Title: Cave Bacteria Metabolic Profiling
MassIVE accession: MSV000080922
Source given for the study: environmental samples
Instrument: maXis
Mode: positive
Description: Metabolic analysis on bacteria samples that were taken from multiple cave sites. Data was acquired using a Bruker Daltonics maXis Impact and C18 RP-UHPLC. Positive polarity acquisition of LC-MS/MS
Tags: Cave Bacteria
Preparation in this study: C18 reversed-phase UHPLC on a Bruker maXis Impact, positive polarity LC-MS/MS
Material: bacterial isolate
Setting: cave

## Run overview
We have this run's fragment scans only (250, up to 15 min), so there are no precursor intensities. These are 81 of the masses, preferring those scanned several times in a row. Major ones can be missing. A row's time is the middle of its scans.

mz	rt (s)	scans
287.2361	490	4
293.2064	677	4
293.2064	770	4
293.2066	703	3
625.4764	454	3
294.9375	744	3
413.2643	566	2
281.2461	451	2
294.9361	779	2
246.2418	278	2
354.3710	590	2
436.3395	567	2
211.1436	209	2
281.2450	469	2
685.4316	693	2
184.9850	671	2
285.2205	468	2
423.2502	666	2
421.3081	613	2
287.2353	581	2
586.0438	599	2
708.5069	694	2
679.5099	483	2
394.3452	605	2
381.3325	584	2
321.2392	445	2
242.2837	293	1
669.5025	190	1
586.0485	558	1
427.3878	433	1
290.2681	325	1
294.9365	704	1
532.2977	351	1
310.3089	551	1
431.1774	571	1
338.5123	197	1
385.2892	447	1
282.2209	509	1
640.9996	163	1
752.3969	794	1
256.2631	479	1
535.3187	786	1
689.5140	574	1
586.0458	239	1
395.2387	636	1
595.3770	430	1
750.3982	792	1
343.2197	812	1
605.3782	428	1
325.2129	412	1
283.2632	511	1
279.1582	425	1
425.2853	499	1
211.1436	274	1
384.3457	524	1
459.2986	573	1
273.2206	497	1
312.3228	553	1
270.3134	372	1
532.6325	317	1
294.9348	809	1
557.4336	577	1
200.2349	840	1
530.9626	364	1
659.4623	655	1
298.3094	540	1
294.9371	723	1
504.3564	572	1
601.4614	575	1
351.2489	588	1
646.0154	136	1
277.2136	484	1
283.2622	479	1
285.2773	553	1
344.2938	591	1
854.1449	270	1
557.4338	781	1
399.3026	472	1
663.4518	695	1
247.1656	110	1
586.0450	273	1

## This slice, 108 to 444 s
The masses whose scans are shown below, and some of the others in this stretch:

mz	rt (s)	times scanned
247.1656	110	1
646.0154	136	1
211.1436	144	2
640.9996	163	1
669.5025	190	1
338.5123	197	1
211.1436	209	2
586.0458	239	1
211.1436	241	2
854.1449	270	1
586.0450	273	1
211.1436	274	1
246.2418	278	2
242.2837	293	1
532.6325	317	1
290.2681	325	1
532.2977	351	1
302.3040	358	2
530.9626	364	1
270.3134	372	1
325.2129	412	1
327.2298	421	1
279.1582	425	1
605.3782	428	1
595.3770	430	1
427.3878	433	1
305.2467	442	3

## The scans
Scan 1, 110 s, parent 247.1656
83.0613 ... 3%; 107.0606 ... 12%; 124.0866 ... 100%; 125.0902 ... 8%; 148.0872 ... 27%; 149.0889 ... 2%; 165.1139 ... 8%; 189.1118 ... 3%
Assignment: Best ion formula, uncertain: C12H19N6+.
Assigned peaks:
  165.1139 = C8H13N4+ loss of C4H6N2
  148.0872 = C8H10N3+ loss of C4H9N3
  124.0866 = C6H10N3+
  107.0606 = C6H7N2+

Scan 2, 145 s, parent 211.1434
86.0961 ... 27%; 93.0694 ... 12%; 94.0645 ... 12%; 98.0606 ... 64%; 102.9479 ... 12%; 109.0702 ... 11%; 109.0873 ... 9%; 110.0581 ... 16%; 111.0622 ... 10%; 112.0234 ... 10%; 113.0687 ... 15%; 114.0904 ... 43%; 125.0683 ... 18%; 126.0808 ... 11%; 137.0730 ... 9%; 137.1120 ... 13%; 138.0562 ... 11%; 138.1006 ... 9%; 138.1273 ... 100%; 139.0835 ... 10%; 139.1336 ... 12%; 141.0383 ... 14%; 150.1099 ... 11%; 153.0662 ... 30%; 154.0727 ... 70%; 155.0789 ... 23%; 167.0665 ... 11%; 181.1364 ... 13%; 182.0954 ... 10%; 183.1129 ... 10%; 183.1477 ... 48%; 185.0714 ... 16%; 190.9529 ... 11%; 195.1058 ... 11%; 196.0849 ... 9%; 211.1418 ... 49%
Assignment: [M+H]+ of C11H18N2O2; a weak lead is Cyclo(proline-leucine), CC(C)CC1NC(=O)C2CCCN2C1=O or something close to it. Likely class: Carboxylic acids and derivatives.
Assigned peaks:
  211.1418 = precursor
  183.1477 = C10H19N2O+ loss of CO
  183.1129 = C9H15N2O2+ loss of C2H4
  153.0662 = C7H9N2O2+ loss of C4H10
  138.1273 = C9H16N+ loss of C2H3NO2
  138.0562 = C7H8NO2+ loss of C4H11N
  114.0904 = C6H12NO+ loss of C5H7NO
  98.0606 = C5H8NO+
  94.0645 = C6H8N+
  93.0694 = C7H9+
  86.0961 = C5H12N+

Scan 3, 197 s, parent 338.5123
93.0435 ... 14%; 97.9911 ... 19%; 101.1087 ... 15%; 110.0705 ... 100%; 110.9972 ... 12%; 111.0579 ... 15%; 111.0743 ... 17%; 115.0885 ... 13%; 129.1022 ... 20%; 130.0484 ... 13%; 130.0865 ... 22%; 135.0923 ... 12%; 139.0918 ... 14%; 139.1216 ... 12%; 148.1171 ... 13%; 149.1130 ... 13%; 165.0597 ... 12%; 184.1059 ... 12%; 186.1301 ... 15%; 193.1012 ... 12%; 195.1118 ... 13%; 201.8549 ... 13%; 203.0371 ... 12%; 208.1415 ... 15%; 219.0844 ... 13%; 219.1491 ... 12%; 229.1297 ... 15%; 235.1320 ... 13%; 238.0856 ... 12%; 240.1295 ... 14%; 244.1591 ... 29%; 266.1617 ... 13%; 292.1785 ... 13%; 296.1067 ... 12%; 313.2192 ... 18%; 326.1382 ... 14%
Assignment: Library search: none. No formula scored well. Low-mass fragments fit 115.0885 C5H11N2O+, 101.1087 C5H13N2+.

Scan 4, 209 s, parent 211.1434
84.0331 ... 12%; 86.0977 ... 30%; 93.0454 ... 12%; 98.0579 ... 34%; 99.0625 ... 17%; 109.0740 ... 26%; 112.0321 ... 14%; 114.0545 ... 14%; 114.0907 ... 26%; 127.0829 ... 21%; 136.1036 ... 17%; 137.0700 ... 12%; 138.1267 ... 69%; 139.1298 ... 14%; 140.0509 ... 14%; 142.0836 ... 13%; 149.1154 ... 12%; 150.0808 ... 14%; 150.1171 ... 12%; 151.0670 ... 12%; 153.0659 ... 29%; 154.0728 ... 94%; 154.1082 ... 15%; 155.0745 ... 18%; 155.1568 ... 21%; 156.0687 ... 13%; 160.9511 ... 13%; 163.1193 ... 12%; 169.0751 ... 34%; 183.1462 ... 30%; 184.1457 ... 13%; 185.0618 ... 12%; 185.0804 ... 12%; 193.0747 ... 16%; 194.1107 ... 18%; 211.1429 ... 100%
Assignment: [M+H]+ of C11H18N2O2; a weak lead is Cyclo(proline-leucine), CC(C)CC1NC(=O)C2CCCN2C1=O or something close to it.

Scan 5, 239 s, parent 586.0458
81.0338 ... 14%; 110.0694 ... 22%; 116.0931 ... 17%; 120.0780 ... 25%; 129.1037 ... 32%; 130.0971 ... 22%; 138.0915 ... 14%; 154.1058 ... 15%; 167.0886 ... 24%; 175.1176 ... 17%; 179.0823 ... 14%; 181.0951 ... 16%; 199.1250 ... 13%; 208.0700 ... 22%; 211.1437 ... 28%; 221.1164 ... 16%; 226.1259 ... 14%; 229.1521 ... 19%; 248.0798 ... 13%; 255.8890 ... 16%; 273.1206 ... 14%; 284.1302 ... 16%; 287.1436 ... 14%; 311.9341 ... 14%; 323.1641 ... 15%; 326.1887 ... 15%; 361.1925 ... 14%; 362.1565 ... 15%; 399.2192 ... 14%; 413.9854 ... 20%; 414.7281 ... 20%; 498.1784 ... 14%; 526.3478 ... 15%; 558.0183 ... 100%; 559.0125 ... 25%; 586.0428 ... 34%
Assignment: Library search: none. No formula scored well. Mass differences fit C2H4 to 558.0183.

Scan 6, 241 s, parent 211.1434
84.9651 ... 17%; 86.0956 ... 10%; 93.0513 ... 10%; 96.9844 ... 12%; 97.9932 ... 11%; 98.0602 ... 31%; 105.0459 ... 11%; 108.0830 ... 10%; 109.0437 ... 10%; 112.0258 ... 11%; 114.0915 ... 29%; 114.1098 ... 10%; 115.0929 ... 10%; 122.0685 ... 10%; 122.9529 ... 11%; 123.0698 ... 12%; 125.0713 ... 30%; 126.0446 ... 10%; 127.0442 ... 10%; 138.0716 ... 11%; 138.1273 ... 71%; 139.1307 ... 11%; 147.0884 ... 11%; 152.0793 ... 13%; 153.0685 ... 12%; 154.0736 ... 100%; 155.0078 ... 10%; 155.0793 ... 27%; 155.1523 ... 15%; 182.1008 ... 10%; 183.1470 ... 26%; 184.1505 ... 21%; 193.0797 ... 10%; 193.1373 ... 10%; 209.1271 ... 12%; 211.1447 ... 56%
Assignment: [M+H]+ of C11H18N2O2; a weak lead is Cyclo(proline-leucine), CC(C)CC1NC(=O)C2CCCN2C1=O or something close to it. Likely class: Carboxylic acids and derivatives.
Assigned peaks:
  211.1447 = precursor
  138.1273 = C9H16N+ loss of C2H3NO2
  125.0713 = C6H9N2O+ loss of C5H10O
  114.0915 = C6H12NO+ loss of C5H7NO
  105.0459 = C6H5N2+
  98.0602 = C5H8NO+
  86.0956 = C5H12N+

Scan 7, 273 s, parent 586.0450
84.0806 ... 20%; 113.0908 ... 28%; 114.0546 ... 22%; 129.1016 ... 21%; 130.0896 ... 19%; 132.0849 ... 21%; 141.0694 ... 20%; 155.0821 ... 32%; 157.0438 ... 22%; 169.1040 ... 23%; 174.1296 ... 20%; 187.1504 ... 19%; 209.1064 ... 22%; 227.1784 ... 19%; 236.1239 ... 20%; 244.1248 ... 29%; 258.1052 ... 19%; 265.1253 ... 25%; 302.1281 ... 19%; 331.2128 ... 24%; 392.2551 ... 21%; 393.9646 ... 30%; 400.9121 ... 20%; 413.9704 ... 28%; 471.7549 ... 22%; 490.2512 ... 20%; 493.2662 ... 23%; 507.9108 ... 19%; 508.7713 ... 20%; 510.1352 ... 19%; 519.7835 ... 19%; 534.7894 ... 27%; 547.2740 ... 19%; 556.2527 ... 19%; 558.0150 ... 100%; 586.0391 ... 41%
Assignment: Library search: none. No formula scored well. Mass differences fit C2H4 to 558.0150. Low-mass fragments fit 84.0806 C5H10N+. Commonly read as 84.0806 (lysine or pipecolate immonium), though other structures fit.

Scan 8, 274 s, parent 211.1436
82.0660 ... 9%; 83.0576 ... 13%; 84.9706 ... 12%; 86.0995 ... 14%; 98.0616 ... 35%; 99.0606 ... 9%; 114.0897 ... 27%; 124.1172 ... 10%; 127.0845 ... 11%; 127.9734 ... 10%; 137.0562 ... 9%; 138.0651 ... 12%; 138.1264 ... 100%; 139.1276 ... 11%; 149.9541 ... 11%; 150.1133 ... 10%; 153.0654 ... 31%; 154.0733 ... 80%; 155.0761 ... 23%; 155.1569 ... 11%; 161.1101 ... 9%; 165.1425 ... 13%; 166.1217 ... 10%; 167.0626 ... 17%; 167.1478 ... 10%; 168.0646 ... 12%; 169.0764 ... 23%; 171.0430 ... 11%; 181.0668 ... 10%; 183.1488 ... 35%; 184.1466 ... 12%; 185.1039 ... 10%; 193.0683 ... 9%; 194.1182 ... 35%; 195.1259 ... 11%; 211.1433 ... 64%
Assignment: [M+H]+ of C11H18N2O2; a weak lead is Cyclo(proline-leucine), CC(C)CC1NC(=O)C2CCCN2C1=O or something close to it. Likely class: Carboxylic acids and derivatives.
Assigned peaks:
  211.1433 = precursor
  194.1182 = C11H16NO2+ loss of NH3
  183.1488 = C10H19N2O+ loss of CO
  166.1217 = C10H16NO+ loss of CH3NO
  153.0654 = C7H9N2O2+ loss of C4H10
  138.1264 = C9H16N+ loss of C2H3NO2
  114.0897 = C6H12NO+ loss of C5H7NO
  98.0616 = C5H8NO+
  82.0660 = C5H8N+
Possible structures for C11H18N2O2 [M+H]+ (probability):
  Cyclo(proline-leucine), CC(C)CC1NC(=O)C2CCCN2C1=O 0.24
  CCCCC1NC(=O)C2CCCN2C1=O 0.04
  none of these 0.72

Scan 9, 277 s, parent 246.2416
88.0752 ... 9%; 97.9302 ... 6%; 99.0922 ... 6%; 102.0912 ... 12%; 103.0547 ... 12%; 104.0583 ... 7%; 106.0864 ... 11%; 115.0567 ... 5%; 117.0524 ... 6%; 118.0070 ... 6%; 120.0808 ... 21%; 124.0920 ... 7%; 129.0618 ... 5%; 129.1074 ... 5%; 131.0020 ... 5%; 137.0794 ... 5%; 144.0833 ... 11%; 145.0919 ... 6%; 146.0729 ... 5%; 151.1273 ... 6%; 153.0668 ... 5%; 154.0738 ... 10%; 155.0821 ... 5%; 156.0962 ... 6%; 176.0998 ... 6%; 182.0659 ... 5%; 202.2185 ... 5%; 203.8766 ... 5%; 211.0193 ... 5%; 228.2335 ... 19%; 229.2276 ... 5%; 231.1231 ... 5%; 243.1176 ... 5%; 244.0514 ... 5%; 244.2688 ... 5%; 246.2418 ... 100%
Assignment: Best ion formula, uncertain: C14H32NO2+.

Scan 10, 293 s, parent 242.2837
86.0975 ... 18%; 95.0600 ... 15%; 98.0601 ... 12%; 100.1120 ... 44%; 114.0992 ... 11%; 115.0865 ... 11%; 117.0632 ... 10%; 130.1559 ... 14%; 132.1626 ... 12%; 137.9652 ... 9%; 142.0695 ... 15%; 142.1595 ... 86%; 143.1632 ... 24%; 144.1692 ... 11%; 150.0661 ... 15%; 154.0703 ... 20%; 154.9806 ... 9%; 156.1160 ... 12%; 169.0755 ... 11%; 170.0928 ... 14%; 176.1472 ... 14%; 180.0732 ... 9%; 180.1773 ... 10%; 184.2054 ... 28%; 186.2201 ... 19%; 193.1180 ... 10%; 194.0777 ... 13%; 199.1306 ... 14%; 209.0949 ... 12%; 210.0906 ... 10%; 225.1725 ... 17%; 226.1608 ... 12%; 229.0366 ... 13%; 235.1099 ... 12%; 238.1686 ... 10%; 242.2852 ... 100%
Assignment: [M]+ of C16H36N; best candidate, uncertain: Tetrabutylammonium, CCCC[N+](CCCC)(CCCC)CCCC. Much of the strong signal is not assigned to this ion.

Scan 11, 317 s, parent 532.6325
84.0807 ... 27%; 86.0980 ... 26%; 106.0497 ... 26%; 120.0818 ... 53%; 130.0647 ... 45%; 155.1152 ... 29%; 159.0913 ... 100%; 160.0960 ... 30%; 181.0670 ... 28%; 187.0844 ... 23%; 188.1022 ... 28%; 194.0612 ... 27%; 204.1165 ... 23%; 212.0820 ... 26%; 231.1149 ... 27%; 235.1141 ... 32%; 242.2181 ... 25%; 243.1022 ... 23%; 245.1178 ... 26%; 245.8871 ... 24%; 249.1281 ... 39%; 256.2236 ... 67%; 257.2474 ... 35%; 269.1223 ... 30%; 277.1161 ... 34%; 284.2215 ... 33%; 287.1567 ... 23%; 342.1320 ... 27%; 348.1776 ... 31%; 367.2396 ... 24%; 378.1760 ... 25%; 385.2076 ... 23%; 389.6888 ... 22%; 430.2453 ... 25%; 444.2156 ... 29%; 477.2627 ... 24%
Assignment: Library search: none. No formula scored well. Low-mass fragments fit 106.0497 C3H8NO3+, 86.0980 C5H12N+, 84.0807 C5H10N+. Commonly read as 86.0980 (leucine or isoleucine immonium), 84.0807 (lysine or pipecolate immonium), though other structures fit.

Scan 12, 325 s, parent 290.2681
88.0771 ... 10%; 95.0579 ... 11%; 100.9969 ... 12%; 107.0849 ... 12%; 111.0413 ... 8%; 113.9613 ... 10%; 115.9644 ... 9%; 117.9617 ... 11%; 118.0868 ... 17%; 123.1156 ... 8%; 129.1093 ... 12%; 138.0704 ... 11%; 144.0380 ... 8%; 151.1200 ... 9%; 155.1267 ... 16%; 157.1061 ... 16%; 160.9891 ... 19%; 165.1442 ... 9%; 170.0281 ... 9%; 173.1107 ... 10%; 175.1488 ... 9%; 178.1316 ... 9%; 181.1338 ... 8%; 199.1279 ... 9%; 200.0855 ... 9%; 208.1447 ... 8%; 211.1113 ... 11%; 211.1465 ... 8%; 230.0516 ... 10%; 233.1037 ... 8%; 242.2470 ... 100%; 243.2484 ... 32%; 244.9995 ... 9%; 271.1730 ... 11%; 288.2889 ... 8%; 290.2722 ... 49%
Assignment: Best ion formula, uncertain: C16H36NO3+.

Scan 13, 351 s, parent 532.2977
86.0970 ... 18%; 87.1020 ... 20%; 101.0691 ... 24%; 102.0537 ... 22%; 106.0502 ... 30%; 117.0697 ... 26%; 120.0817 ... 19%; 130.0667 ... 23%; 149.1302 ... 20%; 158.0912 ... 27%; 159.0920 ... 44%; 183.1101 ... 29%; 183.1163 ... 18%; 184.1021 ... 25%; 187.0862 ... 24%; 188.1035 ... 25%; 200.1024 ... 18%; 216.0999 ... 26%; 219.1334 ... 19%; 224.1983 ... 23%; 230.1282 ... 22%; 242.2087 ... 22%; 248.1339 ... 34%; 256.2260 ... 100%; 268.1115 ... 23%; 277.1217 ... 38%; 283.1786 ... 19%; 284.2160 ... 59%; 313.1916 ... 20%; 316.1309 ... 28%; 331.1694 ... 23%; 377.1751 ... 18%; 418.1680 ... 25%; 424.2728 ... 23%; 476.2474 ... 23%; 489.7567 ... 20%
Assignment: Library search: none. No formula scored well. Low-mass fragments fit 102.0537 C4H8NO2+, 86.0970 C5H12N+. Commonly read as 86.0970 (leucine or isoleucine immonium), though other structures fit.

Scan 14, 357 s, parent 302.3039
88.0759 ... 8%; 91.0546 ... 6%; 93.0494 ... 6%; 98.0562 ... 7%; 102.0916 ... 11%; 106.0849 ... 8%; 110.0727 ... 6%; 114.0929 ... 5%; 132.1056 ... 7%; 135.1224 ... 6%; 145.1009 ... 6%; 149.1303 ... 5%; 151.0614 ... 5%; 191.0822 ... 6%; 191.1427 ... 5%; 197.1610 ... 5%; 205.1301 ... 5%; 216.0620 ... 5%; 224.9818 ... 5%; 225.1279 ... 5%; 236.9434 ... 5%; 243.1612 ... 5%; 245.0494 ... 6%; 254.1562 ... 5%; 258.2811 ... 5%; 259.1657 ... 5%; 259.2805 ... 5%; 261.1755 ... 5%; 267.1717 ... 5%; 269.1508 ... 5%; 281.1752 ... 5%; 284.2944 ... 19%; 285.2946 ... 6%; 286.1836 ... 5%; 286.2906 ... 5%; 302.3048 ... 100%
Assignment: Best ion formula, uncertain: C18H40NO2+.

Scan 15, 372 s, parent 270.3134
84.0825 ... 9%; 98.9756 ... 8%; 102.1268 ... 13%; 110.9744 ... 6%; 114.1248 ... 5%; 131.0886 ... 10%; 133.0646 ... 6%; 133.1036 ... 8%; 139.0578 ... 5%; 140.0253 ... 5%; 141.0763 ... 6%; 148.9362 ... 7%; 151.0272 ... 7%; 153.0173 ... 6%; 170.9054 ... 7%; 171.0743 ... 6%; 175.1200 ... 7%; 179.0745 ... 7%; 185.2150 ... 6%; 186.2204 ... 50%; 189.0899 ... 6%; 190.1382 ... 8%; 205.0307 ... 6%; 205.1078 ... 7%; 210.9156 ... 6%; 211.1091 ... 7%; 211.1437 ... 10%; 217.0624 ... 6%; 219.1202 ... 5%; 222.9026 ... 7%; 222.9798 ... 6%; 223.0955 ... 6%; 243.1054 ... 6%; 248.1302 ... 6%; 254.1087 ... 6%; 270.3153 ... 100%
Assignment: Best ion formula, uncertain: C18H40N+. This scan alone may not settle the call.

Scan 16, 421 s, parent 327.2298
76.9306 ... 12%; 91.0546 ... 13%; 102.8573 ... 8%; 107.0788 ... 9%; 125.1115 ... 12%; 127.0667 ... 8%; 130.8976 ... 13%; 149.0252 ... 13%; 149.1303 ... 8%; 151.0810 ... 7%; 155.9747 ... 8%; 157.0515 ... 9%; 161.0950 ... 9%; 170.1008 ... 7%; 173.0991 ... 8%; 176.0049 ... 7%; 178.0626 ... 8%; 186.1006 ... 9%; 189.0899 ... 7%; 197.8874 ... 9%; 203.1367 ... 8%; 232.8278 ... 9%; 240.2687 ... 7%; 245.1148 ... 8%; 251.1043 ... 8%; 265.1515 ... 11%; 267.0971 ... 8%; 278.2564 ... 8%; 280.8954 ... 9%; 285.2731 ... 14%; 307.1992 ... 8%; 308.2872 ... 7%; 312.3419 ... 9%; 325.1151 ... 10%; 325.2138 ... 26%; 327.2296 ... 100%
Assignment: Best ion formula, uncertain: C22H31O2+. This scan alone may not settle the call.

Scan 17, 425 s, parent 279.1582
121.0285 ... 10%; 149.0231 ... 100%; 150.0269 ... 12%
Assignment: [M+H]+ of C16H22O4; a weak lead is Dibutyl phthalate, CCCCOC(=O)c1ccccc1C(=O)OCCCC or something close to it. Likely class: Benzene and substituted derivatives.
Assigned peaks:
  149.0231 = C8H5O3+
  121.0285 = C7H5O2+

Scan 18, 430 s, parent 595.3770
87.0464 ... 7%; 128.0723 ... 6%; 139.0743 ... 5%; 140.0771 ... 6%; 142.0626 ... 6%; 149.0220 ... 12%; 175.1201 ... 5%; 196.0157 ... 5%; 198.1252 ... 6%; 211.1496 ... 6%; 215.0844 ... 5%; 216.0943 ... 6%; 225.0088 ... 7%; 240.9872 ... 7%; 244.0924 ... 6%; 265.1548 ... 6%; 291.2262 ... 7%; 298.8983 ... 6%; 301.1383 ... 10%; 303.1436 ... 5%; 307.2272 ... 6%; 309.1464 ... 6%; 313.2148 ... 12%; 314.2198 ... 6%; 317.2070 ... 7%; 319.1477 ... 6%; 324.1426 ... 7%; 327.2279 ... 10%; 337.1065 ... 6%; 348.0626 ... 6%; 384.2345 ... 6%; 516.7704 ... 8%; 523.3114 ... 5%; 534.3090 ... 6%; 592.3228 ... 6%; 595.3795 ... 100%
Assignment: Best ion formula, uncertain: C31H56NaO9+. Another ion of the same compound would help confirm this.
Assigned peaks:
  595.3795 = precursor
  327.2279 = C20H32NaO2+
  317.2070 = C18H30NaO3+
  291.2262 = C17H32NaO2+
  211.1496 = C16H19+

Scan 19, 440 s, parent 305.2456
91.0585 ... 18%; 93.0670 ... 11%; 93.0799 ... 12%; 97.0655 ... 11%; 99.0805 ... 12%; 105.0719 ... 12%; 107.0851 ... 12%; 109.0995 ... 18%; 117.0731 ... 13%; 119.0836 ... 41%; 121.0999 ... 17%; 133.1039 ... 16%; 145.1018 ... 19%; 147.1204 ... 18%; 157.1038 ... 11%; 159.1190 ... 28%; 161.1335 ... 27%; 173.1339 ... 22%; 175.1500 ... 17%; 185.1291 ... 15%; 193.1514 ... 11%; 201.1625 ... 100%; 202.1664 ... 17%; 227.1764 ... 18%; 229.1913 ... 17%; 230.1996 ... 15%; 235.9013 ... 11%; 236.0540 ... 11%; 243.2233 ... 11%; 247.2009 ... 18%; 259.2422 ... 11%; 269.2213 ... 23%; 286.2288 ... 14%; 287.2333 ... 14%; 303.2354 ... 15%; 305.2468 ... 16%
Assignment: Composition C20H33O2+; not identified further. Much of the strong signal is not assigned to this ion.

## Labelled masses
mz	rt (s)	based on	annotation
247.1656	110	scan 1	tentatively C12H19N6+
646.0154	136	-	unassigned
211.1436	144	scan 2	tentatively Cyclo(proline-leucine) or an isomer, C11H18N2O2 [M+H]+
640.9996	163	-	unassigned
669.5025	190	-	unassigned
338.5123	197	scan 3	unassigned
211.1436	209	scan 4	tentatively Cyclo(proline-leucine) or an isomer, C11H18N2O2 [M+H]+
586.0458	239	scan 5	unassigned
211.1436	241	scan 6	tentatively Cyclo(proline-leucine) or an isomer, C11H18N2O2 [M+H]+
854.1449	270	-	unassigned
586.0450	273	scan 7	unassigned
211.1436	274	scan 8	tentatively Cyclo(proline-leucine) or an isomer, C11H18N2O2 [M+H]+
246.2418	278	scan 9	tentatively C14H32NO2+
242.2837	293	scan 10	tentatively Tetrabutylammonium, C16H36N [M]+ (the spectrum may be mixed), usually a lab contaminant
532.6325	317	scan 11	unassigned
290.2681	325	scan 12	tentatively C16H36NO3+
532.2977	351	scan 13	unassigned
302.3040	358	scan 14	tentatively C18H40NO2+
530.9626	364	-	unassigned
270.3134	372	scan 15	tentatively C18H40N+
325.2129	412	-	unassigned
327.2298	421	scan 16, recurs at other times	tentatively C22H31O2+ (perhaps background, or a peak's tail)
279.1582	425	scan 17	tentatively Dibutyl phthalate or an isomer, C16H22O4 [M+H]+, usually a lab contaminant
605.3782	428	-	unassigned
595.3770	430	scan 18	tentatively C31H56NaO9+
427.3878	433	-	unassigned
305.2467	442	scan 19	probably C20H33O2+ (the spectrum may be mixed)